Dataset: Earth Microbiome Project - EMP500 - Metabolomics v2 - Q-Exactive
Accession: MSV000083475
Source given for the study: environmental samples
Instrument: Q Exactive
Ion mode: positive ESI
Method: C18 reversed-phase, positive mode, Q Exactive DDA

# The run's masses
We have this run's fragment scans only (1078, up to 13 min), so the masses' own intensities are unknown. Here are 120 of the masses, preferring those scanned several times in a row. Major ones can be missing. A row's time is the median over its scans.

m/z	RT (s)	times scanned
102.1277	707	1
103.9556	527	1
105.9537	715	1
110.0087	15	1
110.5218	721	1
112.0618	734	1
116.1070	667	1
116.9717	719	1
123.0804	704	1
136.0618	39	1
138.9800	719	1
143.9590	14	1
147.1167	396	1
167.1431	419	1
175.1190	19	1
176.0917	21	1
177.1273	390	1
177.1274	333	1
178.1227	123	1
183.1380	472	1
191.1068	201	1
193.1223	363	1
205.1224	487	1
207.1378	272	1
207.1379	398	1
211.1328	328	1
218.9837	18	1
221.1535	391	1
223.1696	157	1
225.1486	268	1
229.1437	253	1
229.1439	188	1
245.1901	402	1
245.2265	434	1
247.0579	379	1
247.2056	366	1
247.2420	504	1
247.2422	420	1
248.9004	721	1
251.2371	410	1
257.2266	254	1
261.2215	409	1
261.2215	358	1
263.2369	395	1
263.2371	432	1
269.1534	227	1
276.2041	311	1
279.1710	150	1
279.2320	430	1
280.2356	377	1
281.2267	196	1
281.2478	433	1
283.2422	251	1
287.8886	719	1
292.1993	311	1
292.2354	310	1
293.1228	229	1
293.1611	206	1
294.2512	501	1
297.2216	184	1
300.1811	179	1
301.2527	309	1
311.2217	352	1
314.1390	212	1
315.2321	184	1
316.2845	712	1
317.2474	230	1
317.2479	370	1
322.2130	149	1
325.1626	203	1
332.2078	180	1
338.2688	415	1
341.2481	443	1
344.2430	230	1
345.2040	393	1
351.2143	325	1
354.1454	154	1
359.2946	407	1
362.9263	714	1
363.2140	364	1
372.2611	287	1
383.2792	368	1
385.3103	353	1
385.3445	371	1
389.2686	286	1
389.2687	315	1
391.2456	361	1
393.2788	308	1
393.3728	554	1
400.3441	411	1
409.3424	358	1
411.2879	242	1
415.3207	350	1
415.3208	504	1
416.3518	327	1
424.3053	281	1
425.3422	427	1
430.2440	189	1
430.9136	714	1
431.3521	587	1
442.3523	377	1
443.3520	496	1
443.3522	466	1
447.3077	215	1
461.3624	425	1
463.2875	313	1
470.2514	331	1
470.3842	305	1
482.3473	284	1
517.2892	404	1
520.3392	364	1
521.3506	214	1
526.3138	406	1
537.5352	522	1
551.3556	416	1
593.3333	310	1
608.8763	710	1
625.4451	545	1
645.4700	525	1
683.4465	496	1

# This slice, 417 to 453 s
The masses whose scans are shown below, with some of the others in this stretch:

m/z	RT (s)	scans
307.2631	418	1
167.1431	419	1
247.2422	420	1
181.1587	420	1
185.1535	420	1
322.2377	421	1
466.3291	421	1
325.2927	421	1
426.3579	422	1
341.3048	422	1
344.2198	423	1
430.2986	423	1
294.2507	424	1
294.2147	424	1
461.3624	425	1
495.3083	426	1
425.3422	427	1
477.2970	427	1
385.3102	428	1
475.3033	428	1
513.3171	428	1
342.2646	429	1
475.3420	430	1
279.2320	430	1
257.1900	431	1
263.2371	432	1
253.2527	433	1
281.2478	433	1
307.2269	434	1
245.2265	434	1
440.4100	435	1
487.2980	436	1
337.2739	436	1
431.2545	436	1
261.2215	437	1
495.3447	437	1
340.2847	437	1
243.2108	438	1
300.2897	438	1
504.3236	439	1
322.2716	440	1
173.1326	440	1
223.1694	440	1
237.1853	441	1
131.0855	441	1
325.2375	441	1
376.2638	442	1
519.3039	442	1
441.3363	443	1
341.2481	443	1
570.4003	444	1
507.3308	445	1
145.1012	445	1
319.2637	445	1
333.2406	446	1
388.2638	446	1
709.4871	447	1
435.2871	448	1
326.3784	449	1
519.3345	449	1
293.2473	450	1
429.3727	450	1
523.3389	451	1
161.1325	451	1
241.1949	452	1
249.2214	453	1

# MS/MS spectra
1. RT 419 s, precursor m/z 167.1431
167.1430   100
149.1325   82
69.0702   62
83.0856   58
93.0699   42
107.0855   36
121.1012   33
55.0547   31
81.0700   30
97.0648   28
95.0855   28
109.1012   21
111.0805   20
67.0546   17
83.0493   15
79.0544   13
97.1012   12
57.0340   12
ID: Ion formula C11H19O+; adduct and structure open. Confidence 1.00.
Peak assignments: 167.1430 C11H19O+ (precursor); 149.1325 C11H17+ (loss of H2O); 111.0805 C7H11O+ (loss of C4H8); 109.1012 C8H13+ (loss of C3H6O); 107.0855 C8H11+ (loss of C3H8O); 97.1012 C7H13+ (loss of C4H6O); 97.0648 C6H9O+ (loss of C5H10); 95.0855 C7H11+ (loss of C4H8O); 93.0699 C7H9+ (loss of C4H10O); 83.0856 C6H11+ (loss of C5H8O); 83.0493 C5H7O+ (loss of C6H12); 81.0700 C6H9+ (loss of C5H10O); 79.0544 C6H7+ (loss of C5H12O); 69.0702 C5H9+ (loss of C6H10O); 67.0546 C5H7+ (loss of C6H12O); 57.0340 C3H5O+ (loss of C8H14); 55.0547 C4H7+ (loss of C7H12O)

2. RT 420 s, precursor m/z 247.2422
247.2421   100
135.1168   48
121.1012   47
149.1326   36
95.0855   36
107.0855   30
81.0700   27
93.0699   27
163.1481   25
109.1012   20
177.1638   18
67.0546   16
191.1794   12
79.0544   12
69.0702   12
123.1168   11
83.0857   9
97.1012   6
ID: Ion formula C18H31+; adduct and structure open. Confidence 1.00.
Peak assignments: 247.2421 C18H31+ (precursor); 191.1794 C14H23+ (loss of C4H8); 177.1638 C13H21+ (loss of C5H10); 163.1481 C12H19+ (loss of C6H12); 149.1326 C11H17+ (loss of C7H14); 123.1168 C9H15+ (loss of C9H16); 109.1012 C8H13+ (loss of C10H18); 107.0855 C8H11+ (loss of C10H20); 97.1012 C7H13+ (loss of C11H18); 95.0855 C7H11+ (loss of C11H20); 93.0699 C7H9+ (loss of C11H22); 83.0857 C6H11+ (loss of C12H20); 81.0700 C6H9+ (loss of C12H22); 79.0544 C6H7+ (loss of C12H24); 69.0702 C5H9+ (loss of C13H22); 67.0546 C5H7+ (loss of C13H24)

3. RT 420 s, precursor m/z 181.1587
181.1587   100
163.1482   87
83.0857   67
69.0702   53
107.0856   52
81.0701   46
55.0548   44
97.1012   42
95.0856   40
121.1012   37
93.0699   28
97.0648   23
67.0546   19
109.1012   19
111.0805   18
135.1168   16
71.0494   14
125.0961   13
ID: Ion formula C12H21O+; adduct and structure open. Confidence 1.00.
Peak assignments: 181.1587 C12H21O+ (precursor); 163.1482 C12H19+ (loss of H2O); 125.0961 C8H13O+ (loss of C4H8); 111.0805 C7H11O+ (loss of C5H10); 109.1012 C8H13+ (loss of C4H8O); 107.0856 C8H11+ (loss of C4H10O); 97.1012 C7H13+ (loss of C5H8O); 97.0648 C6H9O+ (loss of C6H12); 95.0856 C7H11+ (loss of C5H10O); 93.0699 C7H9+ (loss of C5H12O); 83.0857 C6H11+ (loss of C6H10O); 81.0701 C6H9+ (loss of C6H12O); 71.0494 C4H7O+ (loss of C8H14); 69.0702 C5H9+ (loss of C7H12O); 67.0546 C5H7+ (loss of C7H14O); 55.0548 C4H7+ (loss of C8H14O)

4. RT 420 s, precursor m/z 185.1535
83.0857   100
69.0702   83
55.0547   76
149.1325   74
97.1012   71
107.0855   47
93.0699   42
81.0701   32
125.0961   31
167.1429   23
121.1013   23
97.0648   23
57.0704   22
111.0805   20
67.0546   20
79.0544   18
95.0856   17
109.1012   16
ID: Likely delta-Undecalactone, CCCCCCC1CCCC(=O)O1 or a close isomer (C11H20O2, [M+H]+). Confidence 0.79.
Candidates, with the chance of each: delta-Undecalactone, CCCCCCC1CCCC(=O)O1 as [M+H]+, p=24%; 11-hydroxyundecanoic acid, O=C(O)CCCCCCCCCCO as [M+H-H2O]+, p=6%; CCCCCCC1(C)CCC(=O)O1 as [M+H]+, p=4%; something else, p=66%
Peak assignments: 167.1429 C11H19O+ (loss of H2O); 149.1325 C11H17+ (loss of 2 H2O); 125.0961 C8H13O+ (loss of C3H8O); 111.0805 C7H11O+ (loss of C4H10O); 109.1012 C8H13+ (loss of C3H8O2); 107.0855 C8H11+; 97.1012 C7H13+ (loss of C4H8O2); 97.0648 C6H9O+ (loss of C5H12O); 95.0856 C7H11+ (loss of C4H10O2); 93.0699 C7H9+; 83.0857 C6H11+ (loss of C5H10O2); 81.0701 C6H9+ (loss of C5H12O2); 79.0544 C6H7+; 69.0702 C5H9+ (loss of C6H12O2); 67.0546 C5H7+ (loss of C6H14O2); 57.0704 C4H9+ (loss of C7H12O2); 55.0547 C4H7+ (loss of C7H14O2)

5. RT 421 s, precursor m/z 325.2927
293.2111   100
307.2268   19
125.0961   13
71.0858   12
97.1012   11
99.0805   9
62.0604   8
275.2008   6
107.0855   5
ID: Low-mass fragments fit 125.0961 C8H13O+, 107.0855 C8H11+, 99.0805 C6H11O+, 97.1012 C7H13+, 71.0858 C5H11+, 62.0604 C2H8NO+.

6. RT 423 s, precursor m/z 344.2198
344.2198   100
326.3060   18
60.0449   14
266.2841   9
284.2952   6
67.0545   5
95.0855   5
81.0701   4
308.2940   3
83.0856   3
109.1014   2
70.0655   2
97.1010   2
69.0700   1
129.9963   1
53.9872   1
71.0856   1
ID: Ion formula C19H31NNaO3+; adduct and structure open. Another ion of the same compound would help confirm this.

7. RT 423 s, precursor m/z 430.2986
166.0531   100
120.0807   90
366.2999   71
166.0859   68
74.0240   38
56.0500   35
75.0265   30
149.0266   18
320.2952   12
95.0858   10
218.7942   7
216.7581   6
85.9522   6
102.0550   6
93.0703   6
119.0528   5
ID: Likely formula C23H43NO4S ([M+H]+, ion C23H44NO4S+). Confidence 0.92. Class: Carboxylic acids and derivatives. This scan alone may not settle the call.
Peak assignments: 366.2999 C22H40NO3+ (loss of CH4OS); 320.2952 C21H38NO+ (loss of C2H6O3S); 166.0859 C9H12NO2+; 166.0531 C5H12NO3S+; 149.0266 C5H9O3S+; 120.0807 C8H10N+; 119.0528 C5H11OS+; 102.0550 C4H8NO2+; 95.0858 C7H11+; 93.0703 C7H9+; 75.0265 C3H7S+; 74.0240 C2H4NO2+; 56.0500 C3H6N+

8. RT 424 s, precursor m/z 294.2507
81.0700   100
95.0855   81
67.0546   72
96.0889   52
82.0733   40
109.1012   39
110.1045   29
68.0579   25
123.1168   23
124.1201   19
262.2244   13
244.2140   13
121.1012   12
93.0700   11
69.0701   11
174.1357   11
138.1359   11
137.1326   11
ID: Tentatively the lipid FA 18:3 methyl ester (C19H32O2, [M+H]+). What was isolated is the M+1 isotope of that ion. Confidence 0.51.

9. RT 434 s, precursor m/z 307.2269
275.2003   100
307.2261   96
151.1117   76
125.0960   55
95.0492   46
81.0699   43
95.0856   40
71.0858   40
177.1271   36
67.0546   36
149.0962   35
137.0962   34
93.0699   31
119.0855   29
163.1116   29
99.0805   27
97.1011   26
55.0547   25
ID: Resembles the [M+H-H2O]+ spectrum of FA 18:3;O2 (m/z 293.2111); the precursor differs by +CH2. Ion formula C19H31O3+. Most simply one more CH2 (methylated form or homolog), position undetermined. The formula is firmer than the structure.
Peak assignments: 307.2261 C19H31O3+ (precursor); 275.2003 C18H27O2+ (loss of CH4O); 177.1271 C12H17O+ (loss of C7H14O2); 163.1116 C11H15O+ (loss of C8H16O2); 151.1117 C10H15O+ (loss of C9H16O2); 149.0962 C10H13O+ (loss of C9H18O2); 137.0962 C9H13O+ (loss of C10H18O2); 125.0960 C8H13O+ (loss of C11H18O2); 119.0855 C9H11+ (loss of C10H20O3); 99.0805 C6H11O+; 97.1011 C7H13+; 95.0856 C7H11+; 95.0492 C6H7O+; 93.0699 C7H9+; 81.0699 C6H9+; 67.0546 C5H7+; 55.0547 C4H7+

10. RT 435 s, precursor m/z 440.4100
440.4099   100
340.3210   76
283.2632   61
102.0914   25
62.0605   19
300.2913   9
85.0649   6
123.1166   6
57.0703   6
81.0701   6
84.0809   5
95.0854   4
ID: Likely formula C27H53NO3 ([M+H]+, ion C27H54NO3+). Confidence 0.98. Class: Fatty Acyls.
Candidates for C27H53NO3 [M+H]+, with the chance of each: CCCCCCCCCCCCCCCC(=O)OCCN1C(C)(C)CC(O)CC1(C)C (in silico), p=20%; something else, p=80%
Peak assignments: 440.4099 C27H54NO3+ (precursor); 340.3210 C21H42NO2+ (loss of C6H12O); 283.2632 C18H35O2+ (loss of C9H19NO); 123.1166 C9H15+; 102.0914 C5H12NO+; 95.0854 C7H11+; 85.0649 C5H9O+; 84.0809 C5H10N+; 81.0701 C6H9+; 62.0605 C2H8NO+; 57.0703 C4H9+

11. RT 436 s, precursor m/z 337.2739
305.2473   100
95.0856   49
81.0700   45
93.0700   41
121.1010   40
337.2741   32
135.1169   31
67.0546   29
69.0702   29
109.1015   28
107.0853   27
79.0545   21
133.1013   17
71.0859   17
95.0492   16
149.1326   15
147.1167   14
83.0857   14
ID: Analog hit: FA 18:1;O methyl ester | [M+H-H2O]+ | delta +42.0106 | +C2H2O. Ion formula C21H37O3+. The formula is firmer than the structure.
Peak assignments: 337.2741 C21H37O3+ (precursor); 305.2473 C20H33O2+ (loss of CH4O); 149.1326 C11H17+ (loss of C10H20O3); 147.1167 C11H15+ (loss of C10H22O3); 109.1015 C8H13+; 107.0853 C8H11+; 95.0856 C7H11+; 93.0700 C7H9+; 83.0857 C6H11+; 81.0700 C6H9+; 79.0545 C6H7+; 71.0859 C5H11+; 69.0702 C5H9+; 67.0546 C5H7+

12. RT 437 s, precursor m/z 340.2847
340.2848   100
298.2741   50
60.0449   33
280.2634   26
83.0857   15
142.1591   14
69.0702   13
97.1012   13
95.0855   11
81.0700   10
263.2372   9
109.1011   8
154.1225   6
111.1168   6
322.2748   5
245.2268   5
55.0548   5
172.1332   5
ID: Likely formula C20H37NO3 ([M+H]+, ion C20H38NO3+). Confidence 0.80. Class: Fatty Acyls.
Peak assignments: 340.2848 C20H38NO3+ (precursor); 322.2748 C20H36NO2+ (loss of H2O); 298.2741 C18H36NO2+ (loss of C2H2O); 280.2634 C18H34NO+ (loss of C2H4O2); 263.2372 C18H31O+ (loss of C2H7NO2); 245.2268 C18H29+; 172.1332 C9H18NO2+ (loss of C11H20O); 154.1225 C9H16NO+ (loss of C11H22O2); 142.1591 C9H20N+ (loss of C11H18O3); 111.1168 C8H15+; 109.1011 C8H13+; 97.1012 C7H13+; 95.0855 C7H11+; 83.0857 C6H11+; 81.0700 C6H9+; 69.0702 C5H9+; 60.0449 C2H6NO+; 55.0548 C4H7+

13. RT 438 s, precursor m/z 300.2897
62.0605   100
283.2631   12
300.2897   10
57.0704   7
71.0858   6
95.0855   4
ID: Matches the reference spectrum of Palmitoylethanolamide. Formula C18H37NO2, ion [M+H]+, structure C(CCCCCCCCCCCCCC)C(=O)NCCO. Shorthand NAE 16:0. Chain, branch and double-bond positions are not determined. (Carboximidic acids and derivatives).
Peak assignments: 300.2897 C18H38NO2+ (precursor); 283.2631 C18H35O2+ (loss of NH3); 95.0855 C7H11+; 71.0858 C5H11+; 62.0605 C2H8NO+; 57.0704 C4H9+

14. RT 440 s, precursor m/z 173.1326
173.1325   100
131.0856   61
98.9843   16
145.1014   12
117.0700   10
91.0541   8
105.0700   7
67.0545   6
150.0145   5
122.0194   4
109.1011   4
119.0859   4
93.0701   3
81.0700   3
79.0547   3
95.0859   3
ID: Ion formula C13H17+; adduct and structure open. Confidence 0.99.
Peak assignments: 173.1325 C13H17+ (precursor); 145.1014 C11H13+ (loss of C2H4); 131.0856 C10H11+ (loss of C3H6); 119.0859 C9H11+ (loss of C4H6); 117.0700 C9H9+ (loss of C4H8); 109.1011 C8H13+ (loss of C5H4); 105.0700 C8H9+ (loss of C5H8); 95.0859 C7H11+ (loss of C6H6); 93.0701 C7H9+ (loss of C6H8); 91.0541 C7H7+ (loss of C6H10); 81.0700 C6H9+ (loss of C7H8); 79.0547 C6H7+ (loss of C7H10); 67.0545 C5H7+ (loss of C8H10)

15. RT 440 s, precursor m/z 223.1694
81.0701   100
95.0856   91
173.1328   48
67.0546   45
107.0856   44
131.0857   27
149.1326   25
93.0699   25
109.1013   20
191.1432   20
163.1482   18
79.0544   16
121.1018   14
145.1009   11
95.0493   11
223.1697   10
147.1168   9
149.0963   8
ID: Ion formula C14H23O2+; adduct and structure open. Confidence 1.00.
Peak assignments: 223.1697 C14H23O2+ (precursor); 191.1432 C13H19O+ (loss of CH4O); 173.1328 C13H17+; 163.1482 C12H19+ (loss of C2H4O2); 149.1326 C11H17+ (loss of C3H6O2); 149.0963 C10H13O+ (loss of C4H10O); 147.1168 C11H15+ (loss of C3H8O2); 145.1009 C11H13+; 109.1013 C8H13+ (loss of C6H10O2); 107.0856 C8H11+ (loss of C6H12O2); 95.0856 C7H11+ (loss of C7H12O2); 95.0493 C6H7O+ (loss of C8H16O); 93.0699 C7H9+ (loss of C7H14O2); 81.0701 C6H9+ (loss of C8H14O2); 79.0544 C6H7+ (loss of C8H16O2); 67.0546 C5H7+ (loss of C9H16O2)

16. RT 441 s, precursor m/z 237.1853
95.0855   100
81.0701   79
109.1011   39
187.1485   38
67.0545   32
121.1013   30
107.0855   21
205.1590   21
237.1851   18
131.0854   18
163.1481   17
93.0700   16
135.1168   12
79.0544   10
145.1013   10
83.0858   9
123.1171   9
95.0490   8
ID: Ion formula C15H25O2+; adduct and structure open. Confidence 1.00.
Peak assignments: 237.1851 C15H25O2+ (precursor); 205.1590 C14H21O+ (loss of CH4O); 187.1485 C14H19+; 163.1481 C12H19+ (loss of C3H6O2); 123.1171 C9H15+ (loss of C6H10O2); 109.1011 C8H13+ (loss of C7H12O2); 107.0855 C8H11+ (loss of C7H14O2); 95.0855 C7H11+ (loss of C8H14O2); 95.0490 C6H7O+ (loss of C9H18O); 93.0700 C7H9+ (loss of C8H16O2); 83.0858 C6H11+ (loss of C9H14O2); 81.0701 C6H9+ (loss of C9H16O2); 79.0544 C6H7+ (loss of C9H18O2); 67.0545 C5H7+ (loss of C10H18O2)

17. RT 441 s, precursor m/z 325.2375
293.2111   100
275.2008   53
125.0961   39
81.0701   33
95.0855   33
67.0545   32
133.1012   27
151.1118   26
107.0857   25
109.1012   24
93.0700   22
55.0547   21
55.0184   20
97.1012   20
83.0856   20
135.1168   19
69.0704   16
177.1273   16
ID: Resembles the [M+H-H2O]+ spectrum of FA 18:2;O3 (m/z 311.2217); the precursor differs by +CH2. Ion formula C19H33O4+. The link is tentative.
Peak assignments: 293.2111 C18H29O3+ (loss of CH4O); 275.2008 C18H27O2+; 177.1273 C12H17O+ (loss of C7H16O3); 151.1118 C10H15O+ (loss of C9H18O3); 125.0961 C8H13O+; 109.1012 C8H13+; 107.0857 C8H11+; 97.1012 C7H13+; 95.0855 C7H11+; 93.0700 C7H9+; 83.0856 C6H11+; 81.0701 C6H9+; 69.0704 C5H9+; 67.0545 C5H7+; 55.0547 C4H7+

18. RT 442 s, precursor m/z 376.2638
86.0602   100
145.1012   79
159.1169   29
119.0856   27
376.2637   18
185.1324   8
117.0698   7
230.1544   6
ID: Ion formula probably C26H34NO+. Confidence 0.58.
Peak assignments: 376.2637 C26H34NO+ (precursor); 230.1544 C15H20NO+ (loss of C11H14); 185.1324 C14H17+ (loss of C12H17NO); 159.1169 C12H15+; 145.1012 C11H13+; 119.0856 C9H11+; 117.0698 C9H9+; 86.0602 C4H8NO+

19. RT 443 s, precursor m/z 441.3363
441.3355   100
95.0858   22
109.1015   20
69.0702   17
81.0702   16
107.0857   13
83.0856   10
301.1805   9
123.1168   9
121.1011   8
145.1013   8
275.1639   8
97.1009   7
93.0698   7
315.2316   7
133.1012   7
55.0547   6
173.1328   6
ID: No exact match. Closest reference: enoxolone, CC1(C(=O)O)CCC2(C)CCC3(C)C(=CC(=O)C4C5(C)CCC(O)C(C)(C)C5CCC43C)C2C1 ([M+H-H2O]+ 453.3363), shifted by -12.0000 (-C). Ion formula C29H45O3+. The link is tentative.
Peak assignments: 441.3355 C29H45O3+ (precursor); 173.1328 C13H17+; 145.1013 C11H13+; 123.1168 C9H15+; 109.1015 C8H13+; 107.0857 C8H11+; 97.1009 C7H13+; 95.0858 C7H11+; 93.0698 C7H9+; 83.0856 C6H11+; 81.0702 C6H9+; 69.0702 C5H9+; 55.0547 C4H7+

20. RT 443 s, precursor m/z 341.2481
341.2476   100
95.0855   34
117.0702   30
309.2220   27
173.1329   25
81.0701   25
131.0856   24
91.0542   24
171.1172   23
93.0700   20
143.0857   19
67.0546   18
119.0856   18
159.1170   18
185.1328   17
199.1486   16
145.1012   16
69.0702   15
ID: Ion formula C23H33O2+; adduct and structure open. Confidence 1.00.
Peak assignments: 341.2476 C23H33O2+ (precursor); 309.2220 C22H29O+ (loss of CH4O); 199.1486 C15H19+ (loss of C8H14O2); 185.1328 C14H17+ (loss of C9H16O2); 173.1329 C13H17+ (loss of C10H16O2); 171.1172 C13H15+ (loss of C10H18O2); 159.1170 C12H15+ (loss of C11H18O2); 145.1012 C11H13+ (loss of C12H20O2); 143.0857 C11H11+ (loss of C12H22O2); 131.0856 C10H11+; 119.0856 C9H11+; 117.0702 C9H9+; 95.0855 C7H11+; 93.0700 C7H9+; 91.0542 C7H7+; 81.0701 C6H9+; 69.0702 C5H9+; 67.0546 C5H7+

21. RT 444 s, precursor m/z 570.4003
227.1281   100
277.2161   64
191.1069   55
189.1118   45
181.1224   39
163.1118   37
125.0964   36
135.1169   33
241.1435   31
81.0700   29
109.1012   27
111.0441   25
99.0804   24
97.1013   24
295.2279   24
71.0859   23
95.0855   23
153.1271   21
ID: Ion formula probably C31H56NO8+. Confidence 0.69.
Peak assignments: 277.2161 C18H29O2+; 241.1435 C13H21O4+; 227.1281 C12H19O4+; 191.1069 C12H15O2+; 189.1118 C9H17O4+; 181.1224 C11H17O2+; 163.1118 C11H15O+; 153.1271 C10H17O+; 125.0964 C8H13O+; 111.0441 C6H7O2+; 109.1012 C8H13+; 99.0804 C6H11O+; 97.1013 C7H13+; 95.0855 C7H11+; 81.0700 C6H9+; 71.0859 C5H11+

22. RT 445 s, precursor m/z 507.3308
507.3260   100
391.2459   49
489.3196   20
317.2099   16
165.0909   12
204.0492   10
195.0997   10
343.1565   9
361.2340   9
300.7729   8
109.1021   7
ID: Ranked ion formulas (unconfirmed): C28H44N4NaO3+ 0.09. Precursor loses H2O to 489.3196.

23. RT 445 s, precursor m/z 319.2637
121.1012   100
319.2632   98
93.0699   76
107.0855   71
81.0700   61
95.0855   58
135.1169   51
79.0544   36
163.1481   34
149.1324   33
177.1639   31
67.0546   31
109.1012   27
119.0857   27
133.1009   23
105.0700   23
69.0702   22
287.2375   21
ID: Tentatively the lipid FA 20:3;O methyl ester (C21H36O3, [M+H-H2O]+). Confidence 0.73.
Peak assignments: 319.2632 C21H35O2+ (precursor); 287.2375 C20H31O+ (loss of CH4O); 177.1639 C13H21+ (loss of C8H14O2); 163.1481 C12H19+ (loss of C9H16O2); 149.1324 C11H17+ (loss of C10H18O2); 119.0857 C9H11+; 109.1012 C8H13+; 107.0855 C8H11+; 105.0700 C8H9+; 95.0855 C7H11+; 93.0699 C7H9+; 81.0700 C6H9+; 79.0544 C6H7+; 69.0702 C5H9+; 67.0546 C5H7+

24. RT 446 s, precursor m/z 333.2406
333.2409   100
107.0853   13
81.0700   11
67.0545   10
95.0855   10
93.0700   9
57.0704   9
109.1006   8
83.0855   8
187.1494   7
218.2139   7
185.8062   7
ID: Ion formula probably C19H34NaO3+. Another ion of the same compound would help confirm this. Confidence 0.51.
Peak assignments: 333.2409 C19H34NaO3+ (precursor); 109.1006 C8H13+; 107.0853 C8H11+; 95.0855 C7H11+; 93.0700 C7H9+; 83.0855 C6H11+; 81.0700 C6H9+; 67.0545 C5H7+; 57.0704 C4H9+

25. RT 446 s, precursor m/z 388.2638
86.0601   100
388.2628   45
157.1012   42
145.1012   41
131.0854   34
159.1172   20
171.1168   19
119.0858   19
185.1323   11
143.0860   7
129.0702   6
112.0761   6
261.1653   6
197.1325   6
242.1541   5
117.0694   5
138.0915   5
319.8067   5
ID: Ion formula C27H34NO+; adduct and structure open. Confidence 0.96.
Peak assignments: 388.2628 C27H34NO+ (precursor); 242.1541 C16H20NO+ (loss of C11H14); 197.1325 C15H17+ (loss of C12H17NO); 185.1323 C14H17+; 171.1168 C13H15+; 159.1172 C12H15+; 157.1012 C12H13+; 145.1012 C11H13+; 143.0860 C11H11+; 138.0915 C8H12NO+; 131.0854 C10H11+; 129.0702 C10H9+; 119.0858 C9H11+; 117.0694 C9H9+; 112.0761 C6H10NO+; 86.0601 C4H8NO+

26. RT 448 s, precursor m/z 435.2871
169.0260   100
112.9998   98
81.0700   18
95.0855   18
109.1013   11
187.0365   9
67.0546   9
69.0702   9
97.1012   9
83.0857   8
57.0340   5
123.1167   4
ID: Likely formula C22H43O6P ([M+H]+, ion C22H44O6P+). Confidence 0.98.
Candidates for C22H43O6P [M+H]+, with the chance of each: CCCCCCCCC=CCCCCCCC=COCC(O)COP(=O)(O)OC (in silico), p=15%; something else, p=85%
Peak assignments: 187.0365 C4H12O6P+; 169.0260 C4H10O5P+; 123.1167 C9H15+; 112.9998 CH6O4P+; 109.1013 C8H13+; 97.1012 C7H13+; 95.0855 C7H11+; 83.0857 C6H11+; 81.0700 C6H9+; 69.0702 C5H9+; 67.0546 C5H7+; 57.0340 C3H5O+

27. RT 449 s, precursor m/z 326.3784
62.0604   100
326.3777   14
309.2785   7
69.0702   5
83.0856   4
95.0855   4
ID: Ion formula C22H48N+; adduct and structure open. This scan alone may not settle the call. Much of the strong signal is not assigned to this ion.

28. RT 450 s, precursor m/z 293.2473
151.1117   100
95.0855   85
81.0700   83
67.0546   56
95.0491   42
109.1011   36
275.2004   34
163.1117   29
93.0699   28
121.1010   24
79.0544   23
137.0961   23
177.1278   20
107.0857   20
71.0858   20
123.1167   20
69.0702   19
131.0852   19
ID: Tentatively the lipid FA 18:3 methyl ester (C19H32O2, [M+H]+). Confidence 0.56.
Peak assignments: 177.1278 C12H17O+ (loss of C7H16O); 163.1117 C11H15O+ (loss of C8H18O); 151.1117 C10H15O+ (loss of C9H18O); 137.0961 C9H13O+ (loss of C10H20O); 131.0852 C10H11+; 123.1167 C9H15+ (loss of C10H18O2); 109.1011 C8H13+ (loss of C11H20O2); 107.0857 C8H11+ (loss of C11H22O2); 95.0855 C7H11+ (loss of C12H22O2); 95.0491 C6H7O+ (loss of C13H26O); 93.0699 C7H9+; 81.0700 C6H9+; 79.0544 C6H7+; 71.0858 C5H11+; 69.0702 C5H9+; 67.0546 C5H7+

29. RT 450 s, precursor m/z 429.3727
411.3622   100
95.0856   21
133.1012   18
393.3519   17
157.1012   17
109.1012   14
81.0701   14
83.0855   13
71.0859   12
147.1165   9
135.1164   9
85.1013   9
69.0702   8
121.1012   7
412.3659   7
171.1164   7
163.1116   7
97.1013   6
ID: Likely formula C29H48O2 ([M+H]+, ion C29H49O2+). Confidence 0.74. Class: Steroids and steroid derivatives.
Candidates for C29H48O2 [M+H]+, with the chance of each: 6alpha-hydroxystigmast-4-en-3-one, CCC(CCC(C)C1CCC2C3CC(O)C4=CC(=O)CCC4(C)C3CCC12C)C(C)C, p=8%; CCC(CCC(C)C1CCC2C3C(=O)C=C4CC(O)CCC4(C)C3CCC12C)C(C)C, p=8%; something else, p=84%
Peak assignments: 411.3622 C29H47O+ (loss of H2O); 393.3519 C29H45+ (loss of 2 H2O); 171.1164 C13H15+; 163.1116 C11H15O+; 157.1012 C12H13+; 147.1165 C11H15+; 109.1012 C8H13+; 97.1013 C7H13+; 95.0856 C7H11+; 85.1013 C6H13+; 83.0855 C6H11+; 81.0701 C6H9+; 71.0859 C5H11+; 69.0702 C5H9+

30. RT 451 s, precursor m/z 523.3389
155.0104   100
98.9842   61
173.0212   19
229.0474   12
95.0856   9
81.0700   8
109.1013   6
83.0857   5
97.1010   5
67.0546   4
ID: Ion formula probably C26H52O8P+. Confidence 0.74. Class: Glycerophospholipids.
Peak assignments: 229.0474 C6H14O7P+; 173.0212 C3H10O6P+; 155.0104 C3H8O5P+; 109.1013 C8H13+; 98.9842 H4O4P+; 97.1010 C7H13+; 95.0856 C7H11+; 83.0857 C6H11+; 81.0700 C6H9+; 67.0546 C5H7+

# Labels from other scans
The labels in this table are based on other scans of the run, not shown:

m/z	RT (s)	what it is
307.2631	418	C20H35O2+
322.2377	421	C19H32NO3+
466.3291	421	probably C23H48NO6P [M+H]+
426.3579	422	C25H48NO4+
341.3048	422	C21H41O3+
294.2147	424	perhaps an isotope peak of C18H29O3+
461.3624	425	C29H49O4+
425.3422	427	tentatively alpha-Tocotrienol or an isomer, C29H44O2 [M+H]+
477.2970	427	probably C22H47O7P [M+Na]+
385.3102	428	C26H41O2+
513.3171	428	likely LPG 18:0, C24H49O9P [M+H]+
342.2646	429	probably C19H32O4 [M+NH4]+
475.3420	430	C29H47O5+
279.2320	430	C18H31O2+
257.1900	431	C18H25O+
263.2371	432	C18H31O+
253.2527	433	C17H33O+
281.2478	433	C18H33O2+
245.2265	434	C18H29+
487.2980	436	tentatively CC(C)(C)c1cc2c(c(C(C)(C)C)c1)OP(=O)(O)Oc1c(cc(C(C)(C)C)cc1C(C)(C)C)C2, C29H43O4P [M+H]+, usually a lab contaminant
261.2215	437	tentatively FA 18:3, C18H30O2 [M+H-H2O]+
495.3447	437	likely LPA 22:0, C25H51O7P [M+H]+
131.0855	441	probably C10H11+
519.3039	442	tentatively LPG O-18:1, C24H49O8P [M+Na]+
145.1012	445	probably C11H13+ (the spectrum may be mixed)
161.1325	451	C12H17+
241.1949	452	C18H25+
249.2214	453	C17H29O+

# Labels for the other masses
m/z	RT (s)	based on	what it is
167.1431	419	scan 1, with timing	probably [M+H-H2O]+ of the molecule that gives 185.1535 (likely delta-Undecalactone or an isomer)
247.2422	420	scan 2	C18H31+
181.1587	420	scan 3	C12H21O+
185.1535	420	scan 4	likely delta-Undecalactone or an isomer, C11H20O2 [M+H]+
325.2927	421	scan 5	no label
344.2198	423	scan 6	probably C19H31NNaO3+
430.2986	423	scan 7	probably C23H43NO4S [M+H]+
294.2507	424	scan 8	perhaps an isotope peak of C19H33O2+
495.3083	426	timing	probably [M+H-H2O]+ of the molecule that gives 513.3171 (likely LPG 18:0)
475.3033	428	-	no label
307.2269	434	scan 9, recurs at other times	C19H31O3+ (perhaps background, or a peak's tail)
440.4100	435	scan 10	probably C27H53NO3 [M+H]+
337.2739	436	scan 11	C21H37O3+
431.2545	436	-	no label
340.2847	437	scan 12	probably C20H37NO3 [M+H]+
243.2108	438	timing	probably [M+H-2H2O]+ of the molecule that gives 261.2215 (tentatively FA 18:3)
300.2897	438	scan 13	putatively Palmitoylethanolamide or an isomer, C18H37NO2 [M+H]+
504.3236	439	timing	probably [M+NH4]+ of the molecule that gives 487.2980 (C29H43O4P), usually a lab contaminant
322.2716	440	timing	probably [M+Na]+ of the molecule that gives 300.2897 (putatively Palmitoylethanolamide or an isomer)
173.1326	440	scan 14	C13H17+
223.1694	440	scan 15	C14H23O2+
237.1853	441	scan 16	C15H25O2+
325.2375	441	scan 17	C19H33O4+
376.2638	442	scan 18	tentatively C26H34NO+
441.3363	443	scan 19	C29H45O3+
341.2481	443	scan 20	C23H33O2+
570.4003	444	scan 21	tentatively C31H56NO8+
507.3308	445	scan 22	no label
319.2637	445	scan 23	tentatively FA 20:3;O methyl ester, C21H36O3 [M+H-H2O]+
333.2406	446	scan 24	tentatively C19H34NaO3+
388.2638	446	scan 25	C27H34NO+
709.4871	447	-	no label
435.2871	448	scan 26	probably C22H43O6P [M+H]+
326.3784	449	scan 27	probably C22H48N+ (the spectrum may be mixed)
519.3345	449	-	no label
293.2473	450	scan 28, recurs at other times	tentatively FA 18:3 methyl ester, C19H32O2 [M+H]+ (perhaps background, or a peak's tail)
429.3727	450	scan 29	probably C29H48O2 [M+H]+
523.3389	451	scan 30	tentatively C26H52O8P+

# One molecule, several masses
- At 420 s, 2 masses probably come from one molecule, likely delta-Undecalactone or an isomer (C11H20O2): 185.1535 [M+H]+ and 167.1431 [M+H-H2O]+.
- At 428 s, 2 masses probably come from one molecule, likely LPG 18:0 (C24H49O9P): 513.3171 [M+H]+ and 495.3083 [M+H-H2O]+.
- At 436 s, 2 masses probably come from one molecule, tentatively CC(C)(C)c1cc2c(c(C(C)(C)C)c1)OP(=O)(O)Oc1c(cc(C(C)(C)C)cc1C(C)(C)C)C2 (C29H43O4P), usually a lab contaminant: 487.2980 [M+H]+ and 504.3236 [M+NH4]+.
- At 437 s, 2 masses probably come from one molecule, tentatively FA 18:3 (C18H30O2): 261.2215 [M+H-H2O]+ and 243.2108 [M+H-2H2O]+.
- At 438 s, 2 masses probably come from one molecule, putatively Palmitoylethanolamide or an isomer (C18H37NO2): 300.2897 [M+H]+ and 322.2716 [M+Na]+.